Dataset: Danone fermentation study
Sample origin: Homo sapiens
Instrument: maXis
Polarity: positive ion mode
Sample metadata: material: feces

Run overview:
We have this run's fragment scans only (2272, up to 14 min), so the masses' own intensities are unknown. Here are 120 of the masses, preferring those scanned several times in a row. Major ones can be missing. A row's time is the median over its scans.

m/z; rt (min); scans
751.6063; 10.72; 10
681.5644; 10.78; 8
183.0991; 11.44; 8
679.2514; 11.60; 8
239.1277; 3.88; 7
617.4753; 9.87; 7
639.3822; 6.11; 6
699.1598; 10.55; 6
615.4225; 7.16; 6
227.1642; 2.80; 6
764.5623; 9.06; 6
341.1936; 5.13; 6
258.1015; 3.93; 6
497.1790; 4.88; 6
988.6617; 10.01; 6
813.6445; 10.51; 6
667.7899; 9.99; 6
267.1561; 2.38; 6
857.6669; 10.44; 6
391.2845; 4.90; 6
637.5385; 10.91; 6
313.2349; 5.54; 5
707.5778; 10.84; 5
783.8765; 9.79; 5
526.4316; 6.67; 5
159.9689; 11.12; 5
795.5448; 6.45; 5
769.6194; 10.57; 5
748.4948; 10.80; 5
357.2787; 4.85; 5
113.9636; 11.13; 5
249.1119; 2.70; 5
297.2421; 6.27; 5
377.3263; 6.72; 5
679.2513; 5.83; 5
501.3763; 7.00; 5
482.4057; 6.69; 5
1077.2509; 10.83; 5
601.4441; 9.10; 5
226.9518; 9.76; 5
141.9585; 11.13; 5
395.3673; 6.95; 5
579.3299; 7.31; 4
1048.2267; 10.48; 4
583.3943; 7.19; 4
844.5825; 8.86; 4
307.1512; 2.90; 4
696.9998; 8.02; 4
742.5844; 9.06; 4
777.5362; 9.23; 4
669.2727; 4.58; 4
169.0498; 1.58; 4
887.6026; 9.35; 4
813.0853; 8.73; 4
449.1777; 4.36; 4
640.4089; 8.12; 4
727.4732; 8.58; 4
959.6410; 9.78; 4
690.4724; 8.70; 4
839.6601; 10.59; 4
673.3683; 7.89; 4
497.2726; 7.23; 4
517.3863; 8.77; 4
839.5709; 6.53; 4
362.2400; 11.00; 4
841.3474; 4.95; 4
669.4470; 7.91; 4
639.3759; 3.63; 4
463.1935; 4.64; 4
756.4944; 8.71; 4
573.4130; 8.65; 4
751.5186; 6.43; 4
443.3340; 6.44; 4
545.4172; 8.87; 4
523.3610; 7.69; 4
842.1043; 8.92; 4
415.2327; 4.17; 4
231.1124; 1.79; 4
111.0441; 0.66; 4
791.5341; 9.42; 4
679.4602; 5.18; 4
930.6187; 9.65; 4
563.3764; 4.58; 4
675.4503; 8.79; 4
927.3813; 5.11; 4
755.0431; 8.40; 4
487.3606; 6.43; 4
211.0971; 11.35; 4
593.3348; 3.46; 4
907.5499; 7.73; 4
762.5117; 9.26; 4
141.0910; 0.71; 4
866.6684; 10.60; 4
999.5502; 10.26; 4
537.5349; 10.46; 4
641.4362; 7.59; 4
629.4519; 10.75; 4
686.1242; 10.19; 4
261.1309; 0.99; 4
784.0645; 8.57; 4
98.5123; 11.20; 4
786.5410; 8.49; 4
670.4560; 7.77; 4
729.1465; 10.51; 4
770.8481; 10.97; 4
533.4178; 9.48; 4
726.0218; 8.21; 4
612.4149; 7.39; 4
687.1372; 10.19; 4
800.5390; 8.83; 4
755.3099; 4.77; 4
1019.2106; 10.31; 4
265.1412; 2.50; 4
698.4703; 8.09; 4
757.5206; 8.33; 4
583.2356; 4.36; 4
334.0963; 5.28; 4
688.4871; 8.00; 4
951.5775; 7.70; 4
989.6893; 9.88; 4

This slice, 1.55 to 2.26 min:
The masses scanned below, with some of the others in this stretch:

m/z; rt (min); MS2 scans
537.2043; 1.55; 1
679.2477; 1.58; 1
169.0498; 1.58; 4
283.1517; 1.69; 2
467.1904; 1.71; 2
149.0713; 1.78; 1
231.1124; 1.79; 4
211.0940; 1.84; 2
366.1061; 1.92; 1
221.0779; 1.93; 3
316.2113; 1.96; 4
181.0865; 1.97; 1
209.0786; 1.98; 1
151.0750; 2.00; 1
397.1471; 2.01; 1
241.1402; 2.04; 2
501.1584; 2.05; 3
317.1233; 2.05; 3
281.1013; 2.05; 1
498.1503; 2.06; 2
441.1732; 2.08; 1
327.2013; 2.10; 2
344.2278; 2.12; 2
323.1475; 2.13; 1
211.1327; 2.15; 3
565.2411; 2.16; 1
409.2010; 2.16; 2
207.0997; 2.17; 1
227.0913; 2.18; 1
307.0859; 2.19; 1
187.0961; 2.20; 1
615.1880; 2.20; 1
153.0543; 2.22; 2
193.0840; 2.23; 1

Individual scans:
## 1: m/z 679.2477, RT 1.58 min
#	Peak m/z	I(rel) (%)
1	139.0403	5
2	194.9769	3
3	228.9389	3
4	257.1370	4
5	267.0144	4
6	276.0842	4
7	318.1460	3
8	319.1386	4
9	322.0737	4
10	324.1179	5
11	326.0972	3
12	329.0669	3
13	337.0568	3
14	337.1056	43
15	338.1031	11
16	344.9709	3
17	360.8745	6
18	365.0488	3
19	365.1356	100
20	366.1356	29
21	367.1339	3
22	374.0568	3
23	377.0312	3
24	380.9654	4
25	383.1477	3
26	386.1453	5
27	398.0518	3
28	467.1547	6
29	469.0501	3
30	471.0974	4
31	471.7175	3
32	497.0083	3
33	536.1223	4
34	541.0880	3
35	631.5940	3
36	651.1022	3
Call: Tentative composition C35H35N8O5S+. This scan alone may not settle the call. Confidence 0.64.
Possible structures for C35H34N8O5S [M+H]+ (probability): [C-]#[N+]C(=Cc1cc2c(s1)-c1ccc(N(C)CCOC(=O)NCc3ccc(COc4nc(N)nc5nc[nH]c45)cc3)cc1C2(C)C)C(=O)OC (0.17); COC(=O)C(C#N)=Cc1cc2c(s1)-c1ccc(N(C)CCOC(=O)NCc3ccc(COc4nc(N)nc5nc[nH]c45)cc3)cc1C2(C)C (0.06); other (0.77)
Peaks: 257.1370 = C13H21O5+; 386.1453 = C18H20N5O5+

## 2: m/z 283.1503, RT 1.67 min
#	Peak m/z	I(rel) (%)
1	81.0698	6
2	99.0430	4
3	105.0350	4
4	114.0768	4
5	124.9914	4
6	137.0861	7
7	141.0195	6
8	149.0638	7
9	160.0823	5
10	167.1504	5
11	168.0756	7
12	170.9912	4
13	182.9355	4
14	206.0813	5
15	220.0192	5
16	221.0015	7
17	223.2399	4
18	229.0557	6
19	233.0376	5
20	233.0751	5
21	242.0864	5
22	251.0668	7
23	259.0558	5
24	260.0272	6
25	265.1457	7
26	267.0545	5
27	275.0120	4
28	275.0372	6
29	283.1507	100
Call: Tentative composition C13H24NaO5+. The call may need more than this one scan.

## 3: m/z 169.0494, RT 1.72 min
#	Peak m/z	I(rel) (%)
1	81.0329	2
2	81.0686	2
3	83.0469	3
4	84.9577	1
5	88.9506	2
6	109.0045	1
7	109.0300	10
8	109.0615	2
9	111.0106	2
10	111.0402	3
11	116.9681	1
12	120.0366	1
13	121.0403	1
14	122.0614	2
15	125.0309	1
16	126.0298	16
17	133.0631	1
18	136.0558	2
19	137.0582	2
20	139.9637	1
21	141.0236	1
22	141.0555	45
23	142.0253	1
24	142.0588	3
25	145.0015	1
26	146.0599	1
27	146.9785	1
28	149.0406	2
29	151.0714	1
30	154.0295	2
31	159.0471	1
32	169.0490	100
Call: The ion is C8H9O4+. This scan alone may not settle the call.

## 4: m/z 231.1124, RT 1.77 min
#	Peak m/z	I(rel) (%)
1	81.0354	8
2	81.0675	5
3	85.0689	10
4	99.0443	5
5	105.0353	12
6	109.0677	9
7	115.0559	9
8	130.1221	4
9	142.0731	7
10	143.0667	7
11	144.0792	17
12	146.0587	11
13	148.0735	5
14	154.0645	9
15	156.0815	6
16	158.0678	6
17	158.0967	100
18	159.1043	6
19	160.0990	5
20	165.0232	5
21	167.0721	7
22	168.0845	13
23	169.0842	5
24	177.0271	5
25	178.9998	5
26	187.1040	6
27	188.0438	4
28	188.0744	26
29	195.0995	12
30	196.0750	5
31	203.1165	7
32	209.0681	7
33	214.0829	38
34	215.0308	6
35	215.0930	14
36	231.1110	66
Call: [M+H]+ of C13H14N2O2; probably Tetrahydroharman-3-carboxylic acid, CC1NC(C(=O)O)Cc2c1[nH]c1ccccc21 or a near isomer.

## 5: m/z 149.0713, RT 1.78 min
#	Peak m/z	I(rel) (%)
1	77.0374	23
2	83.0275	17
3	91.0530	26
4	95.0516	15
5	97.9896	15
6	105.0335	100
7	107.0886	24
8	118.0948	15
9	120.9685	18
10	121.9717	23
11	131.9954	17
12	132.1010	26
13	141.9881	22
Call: Tentative composition C8H9N2O+.

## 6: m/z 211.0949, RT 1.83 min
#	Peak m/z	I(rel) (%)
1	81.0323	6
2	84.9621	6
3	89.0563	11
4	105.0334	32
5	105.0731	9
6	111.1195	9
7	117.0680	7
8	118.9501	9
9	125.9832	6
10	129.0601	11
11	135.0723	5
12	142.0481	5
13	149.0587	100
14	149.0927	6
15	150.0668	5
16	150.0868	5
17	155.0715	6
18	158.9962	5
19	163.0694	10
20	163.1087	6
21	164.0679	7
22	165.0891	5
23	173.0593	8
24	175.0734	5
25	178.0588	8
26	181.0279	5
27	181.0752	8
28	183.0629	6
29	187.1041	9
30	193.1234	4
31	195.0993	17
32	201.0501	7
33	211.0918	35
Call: Tentative composition C9H16NaO4+. This scan alone may not settle the call.

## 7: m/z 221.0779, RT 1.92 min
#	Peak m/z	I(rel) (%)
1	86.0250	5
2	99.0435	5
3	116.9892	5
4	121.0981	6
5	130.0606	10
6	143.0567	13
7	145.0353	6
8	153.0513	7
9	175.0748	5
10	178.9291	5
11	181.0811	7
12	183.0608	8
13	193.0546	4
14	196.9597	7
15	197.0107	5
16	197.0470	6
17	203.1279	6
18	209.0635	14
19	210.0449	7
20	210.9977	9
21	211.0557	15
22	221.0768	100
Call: Tentative composition C10H14NaO4+. This scan alone may not settle the call.

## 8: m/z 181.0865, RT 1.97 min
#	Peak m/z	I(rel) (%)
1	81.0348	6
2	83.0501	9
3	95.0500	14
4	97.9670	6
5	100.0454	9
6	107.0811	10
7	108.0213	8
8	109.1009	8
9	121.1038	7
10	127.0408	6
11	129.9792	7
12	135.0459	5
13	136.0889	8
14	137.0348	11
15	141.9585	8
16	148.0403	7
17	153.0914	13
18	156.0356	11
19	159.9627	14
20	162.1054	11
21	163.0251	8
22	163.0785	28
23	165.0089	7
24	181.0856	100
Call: Tentative composition C10H13O3+. This scan alone may not settle the call.

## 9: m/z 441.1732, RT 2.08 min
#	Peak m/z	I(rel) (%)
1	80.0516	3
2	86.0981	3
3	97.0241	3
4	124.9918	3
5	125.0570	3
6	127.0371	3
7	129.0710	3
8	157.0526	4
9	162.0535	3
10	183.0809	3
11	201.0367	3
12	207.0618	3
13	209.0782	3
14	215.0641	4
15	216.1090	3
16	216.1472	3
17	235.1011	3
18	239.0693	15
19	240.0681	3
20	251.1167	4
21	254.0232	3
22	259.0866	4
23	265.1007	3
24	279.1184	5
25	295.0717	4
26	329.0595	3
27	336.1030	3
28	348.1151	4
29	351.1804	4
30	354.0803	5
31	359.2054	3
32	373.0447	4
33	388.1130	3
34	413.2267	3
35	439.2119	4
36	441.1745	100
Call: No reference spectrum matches. No confident formula. Mass differences fit C6H10O5 to 279.1184.

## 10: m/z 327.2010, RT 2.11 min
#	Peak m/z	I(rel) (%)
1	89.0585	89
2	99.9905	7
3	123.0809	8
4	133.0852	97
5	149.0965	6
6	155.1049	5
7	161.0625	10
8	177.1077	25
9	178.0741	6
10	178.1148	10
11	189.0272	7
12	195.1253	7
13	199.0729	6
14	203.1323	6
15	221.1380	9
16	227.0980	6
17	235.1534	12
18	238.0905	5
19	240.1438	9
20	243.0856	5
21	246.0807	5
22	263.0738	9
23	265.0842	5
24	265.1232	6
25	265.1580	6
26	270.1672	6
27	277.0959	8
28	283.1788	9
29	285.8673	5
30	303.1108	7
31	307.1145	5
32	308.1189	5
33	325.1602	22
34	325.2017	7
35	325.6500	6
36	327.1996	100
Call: [M+H]+ of C14H30O8: heptaethylene glycol, OCCOCCOCCOCCOCCOCCOCCO.

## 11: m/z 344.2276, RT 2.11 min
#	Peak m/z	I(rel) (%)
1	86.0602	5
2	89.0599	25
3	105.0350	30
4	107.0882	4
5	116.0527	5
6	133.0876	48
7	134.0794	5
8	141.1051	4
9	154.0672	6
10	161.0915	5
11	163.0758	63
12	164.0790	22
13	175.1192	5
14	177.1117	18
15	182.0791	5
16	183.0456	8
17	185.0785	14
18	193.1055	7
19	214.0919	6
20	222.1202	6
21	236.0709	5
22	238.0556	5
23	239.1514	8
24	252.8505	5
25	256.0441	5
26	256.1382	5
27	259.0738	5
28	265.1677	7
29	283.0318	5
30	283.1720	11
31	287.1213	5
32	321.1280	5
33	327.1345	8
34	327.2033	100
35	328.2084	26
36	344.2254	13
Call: Appears at about the same time as scan 10, and the two masses fit one molecule, C14H30O8, as [M+H]+ there and [M+NH4]+ here. That would make the ion C14H34NO8+.

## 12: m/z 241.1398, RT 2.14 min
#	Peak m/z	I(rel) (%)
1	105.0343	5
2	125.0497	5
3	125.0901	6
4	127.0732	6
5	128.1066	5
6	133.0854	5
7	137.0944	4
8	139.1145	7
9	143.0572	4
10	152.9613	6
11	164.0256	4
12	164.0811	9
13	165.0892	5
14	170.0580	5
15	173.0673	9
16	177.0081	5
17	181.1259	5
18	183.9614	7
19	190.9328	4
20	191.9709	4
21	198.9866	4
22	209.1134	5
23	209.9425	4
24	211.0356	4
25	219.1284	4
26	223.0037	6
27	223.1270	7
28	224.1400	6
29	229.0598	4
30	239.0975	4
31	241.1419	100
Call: Tentative composition C11H22NaO4+. This scan alone may not settle the call.

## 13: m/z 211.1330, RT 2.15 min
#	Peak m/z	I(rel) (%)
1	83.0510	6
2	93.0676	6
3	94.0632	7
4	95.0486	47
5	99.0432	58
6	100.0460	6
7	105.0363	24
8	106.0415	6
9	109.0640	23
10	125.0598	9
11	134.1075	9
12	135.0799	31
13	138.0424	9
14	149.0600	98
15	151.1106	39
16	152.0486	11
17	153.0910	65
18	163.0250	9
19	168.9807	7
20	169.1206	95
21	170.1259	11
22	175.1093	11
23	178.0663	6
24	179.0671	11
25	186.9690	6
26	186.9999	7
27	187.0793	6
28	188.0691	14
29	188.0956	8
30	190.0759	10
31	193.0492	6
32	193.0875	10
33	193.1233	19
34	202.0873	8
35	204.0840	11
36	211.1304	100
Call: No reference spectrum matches. No confident formula. Mass differences fit H2O to 193.1233, C2H4O2 to 151.1106. By mass alone: 125.0598 C7H9O2+.

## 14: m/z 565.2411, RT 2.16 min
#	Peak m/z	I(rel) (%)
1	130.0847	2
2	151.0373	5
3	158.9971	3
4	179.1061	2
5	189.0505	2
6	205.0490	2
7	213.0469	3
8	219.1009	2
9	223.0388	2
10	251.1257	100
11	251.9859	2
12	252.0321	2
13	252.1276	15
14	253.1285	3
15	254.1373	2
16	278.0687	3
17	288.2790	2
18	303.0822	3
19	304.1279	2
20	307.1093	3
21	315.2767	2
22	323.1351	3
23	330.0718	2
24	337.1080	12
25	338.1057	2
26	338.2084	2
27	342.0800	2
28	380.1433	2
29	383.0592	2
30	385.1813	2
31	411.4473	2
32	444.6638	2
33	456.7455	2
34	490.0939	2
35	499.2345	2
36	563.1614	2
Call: Tentative composition C30H38NaO9+. Confidence 0.57.
Peaks: 151.0373 = C6H8NaO3+; 251.1257 = C12H20NaO4+; 337.1080 = C20H17O5+

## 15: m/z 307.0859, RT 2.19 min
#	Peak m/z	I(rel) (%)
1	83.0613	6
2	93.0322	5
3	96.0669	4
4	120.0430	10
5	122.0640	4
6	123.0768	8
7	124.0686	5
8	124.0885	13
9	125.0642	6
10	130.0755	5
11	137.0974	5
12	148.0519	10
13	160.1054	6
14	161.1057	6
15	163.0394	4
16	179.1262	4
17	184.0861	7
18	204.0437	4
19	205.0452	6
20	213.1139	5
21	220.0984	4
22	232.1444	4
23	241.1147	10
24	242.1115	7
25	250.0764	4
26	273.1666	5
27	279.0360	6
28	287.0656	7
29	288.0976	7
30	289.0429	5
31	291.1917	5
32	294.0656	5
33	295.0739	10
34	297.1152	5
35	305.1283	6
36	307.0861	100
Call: Tentative composition C13H15N4O3S+.

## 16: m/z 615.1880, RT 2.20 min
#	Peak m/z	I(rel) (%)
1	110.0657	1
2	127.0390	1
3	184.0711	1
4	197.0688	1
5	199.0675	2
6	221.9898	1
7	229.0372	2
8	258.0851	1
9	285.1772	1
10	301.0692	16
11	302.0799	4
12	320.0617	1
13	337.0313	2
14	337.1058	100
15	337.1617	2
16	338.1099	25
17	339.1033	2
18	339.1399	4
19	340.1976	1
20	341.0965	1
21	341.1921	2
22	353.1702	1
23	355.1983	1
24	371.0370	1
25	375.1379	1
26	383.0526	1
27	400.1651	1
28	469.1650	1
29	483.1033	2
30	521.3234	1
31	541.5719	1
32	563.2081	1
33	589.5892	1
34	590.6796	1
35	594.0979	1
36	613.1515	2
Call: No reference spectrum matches. Tentative formulas, best first: C22H35N2O18+, score 0.09.

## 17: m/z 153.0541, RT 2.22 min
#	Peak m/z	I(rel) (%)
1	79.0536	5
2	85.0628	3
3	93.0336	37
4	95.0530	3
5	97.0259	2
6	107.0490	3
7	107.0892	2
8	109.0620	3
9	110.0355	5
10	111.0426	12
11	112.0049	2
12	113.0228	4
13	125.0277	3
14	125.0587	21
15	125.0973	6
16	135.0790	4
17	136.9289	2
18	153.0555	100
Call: C8H9O3+; most likely C8H8O3 as [M+H]+. No structure assigned. This scan alone may not settle the call. Confidence 0.82.
Possible structures for C8H8O3 [M+H]+ (probability): Vanillin, COc1cc(C=O)ccc1O (0.17); 6-methoxy-1-oxaspiro[2.5]octa-5,7-dien-4-one, COC1=CC(=O)C2(C=C1)CO2 (0.08); (4-oxocyclohexa-2,5-dien-1-yl) acetate, CC(=O)OC1C=CC(=O)C=C1 (0.08); 4-methoxy-3-methylcyclohexa-3,5-diene-1,2-dione, COC1=C(C)C(=O)C(=O)C=C1 (0.04); other (0.63)
Peaks: 79.0536 = C6H7+ (loss of C2H2O3); 93.0336 = C6H5O+ (loss of C2H4O2); 107.0490 = C7H7O+ (loss of CH2O2); 110.0355 = C6H6O2+•; 113.0228 = C5H5O3+ (loss of C3H4); 125.0587 = C7H9O2+ (loss of CO); 153.0555 = C8H9O3+ (precursor)

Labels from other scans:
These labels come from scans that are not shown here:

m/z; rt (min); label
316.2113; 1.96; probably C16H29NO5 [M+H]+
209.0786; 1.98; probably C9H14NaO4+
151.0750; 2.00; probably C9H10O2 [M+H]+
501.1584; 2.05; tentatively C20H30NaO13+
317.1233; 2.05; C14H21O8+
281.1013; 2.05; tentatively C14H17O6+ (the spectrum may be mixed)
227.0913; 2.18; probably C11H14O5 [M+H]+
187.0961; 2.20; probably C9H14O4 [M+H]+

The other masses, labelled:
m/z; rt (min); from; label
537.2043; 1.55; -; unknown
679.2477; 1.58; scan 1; tentatively C35H35N8O5S+
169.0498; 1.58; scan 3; probably C8H9O4+
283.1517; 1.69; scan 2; tentatively C13H24NaO5+
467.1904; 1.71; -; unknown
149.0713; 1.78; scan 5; tentatively C8H9N2O+
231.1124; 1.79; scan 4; likely Tetrahydroharman-3-carboxylic acid or an isomer, C13H14N2O2 [M+H]+
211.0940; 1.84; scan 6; tentatively C9H16NaO4+
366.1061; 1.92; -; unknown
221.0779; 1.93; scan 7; tentatively C10H14NaO4+
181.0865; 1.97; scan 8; tentatively C10H13O3+
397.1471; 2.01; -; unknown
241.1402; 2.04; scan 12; tentatively C11H22NaO4+
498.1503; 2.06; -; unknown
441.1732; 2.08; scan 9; unknown
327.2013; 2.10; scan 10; likely heptaethylene glycol, C14H30O8 [M+H]+, usually a lab contaminant
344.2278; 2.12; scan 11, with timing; probably [M+NH4]+ of the molecule that gives 327.2013 (likely heptaethylene glycol), usually a lab contaminant
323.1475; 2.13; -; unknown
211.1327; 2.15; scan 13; unknown
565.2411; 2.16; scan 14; tentatively C30H38NaO9+
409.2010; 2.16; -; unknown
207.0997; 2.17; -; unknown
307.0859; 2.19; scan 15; tentatively C13H15N4O3S+
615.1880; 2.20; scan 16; unknown
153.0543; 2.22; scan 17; probably C8H8O3 [M+H]+
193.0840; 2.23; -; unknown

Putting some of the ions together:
- At 2.10 min, 2 masses probably come from one molecule, likely heptaethylene glycol (C14H30O8), usually a lab contaminant: 327.2013 [M+H]+ and 344.2278 [M+NH4]+.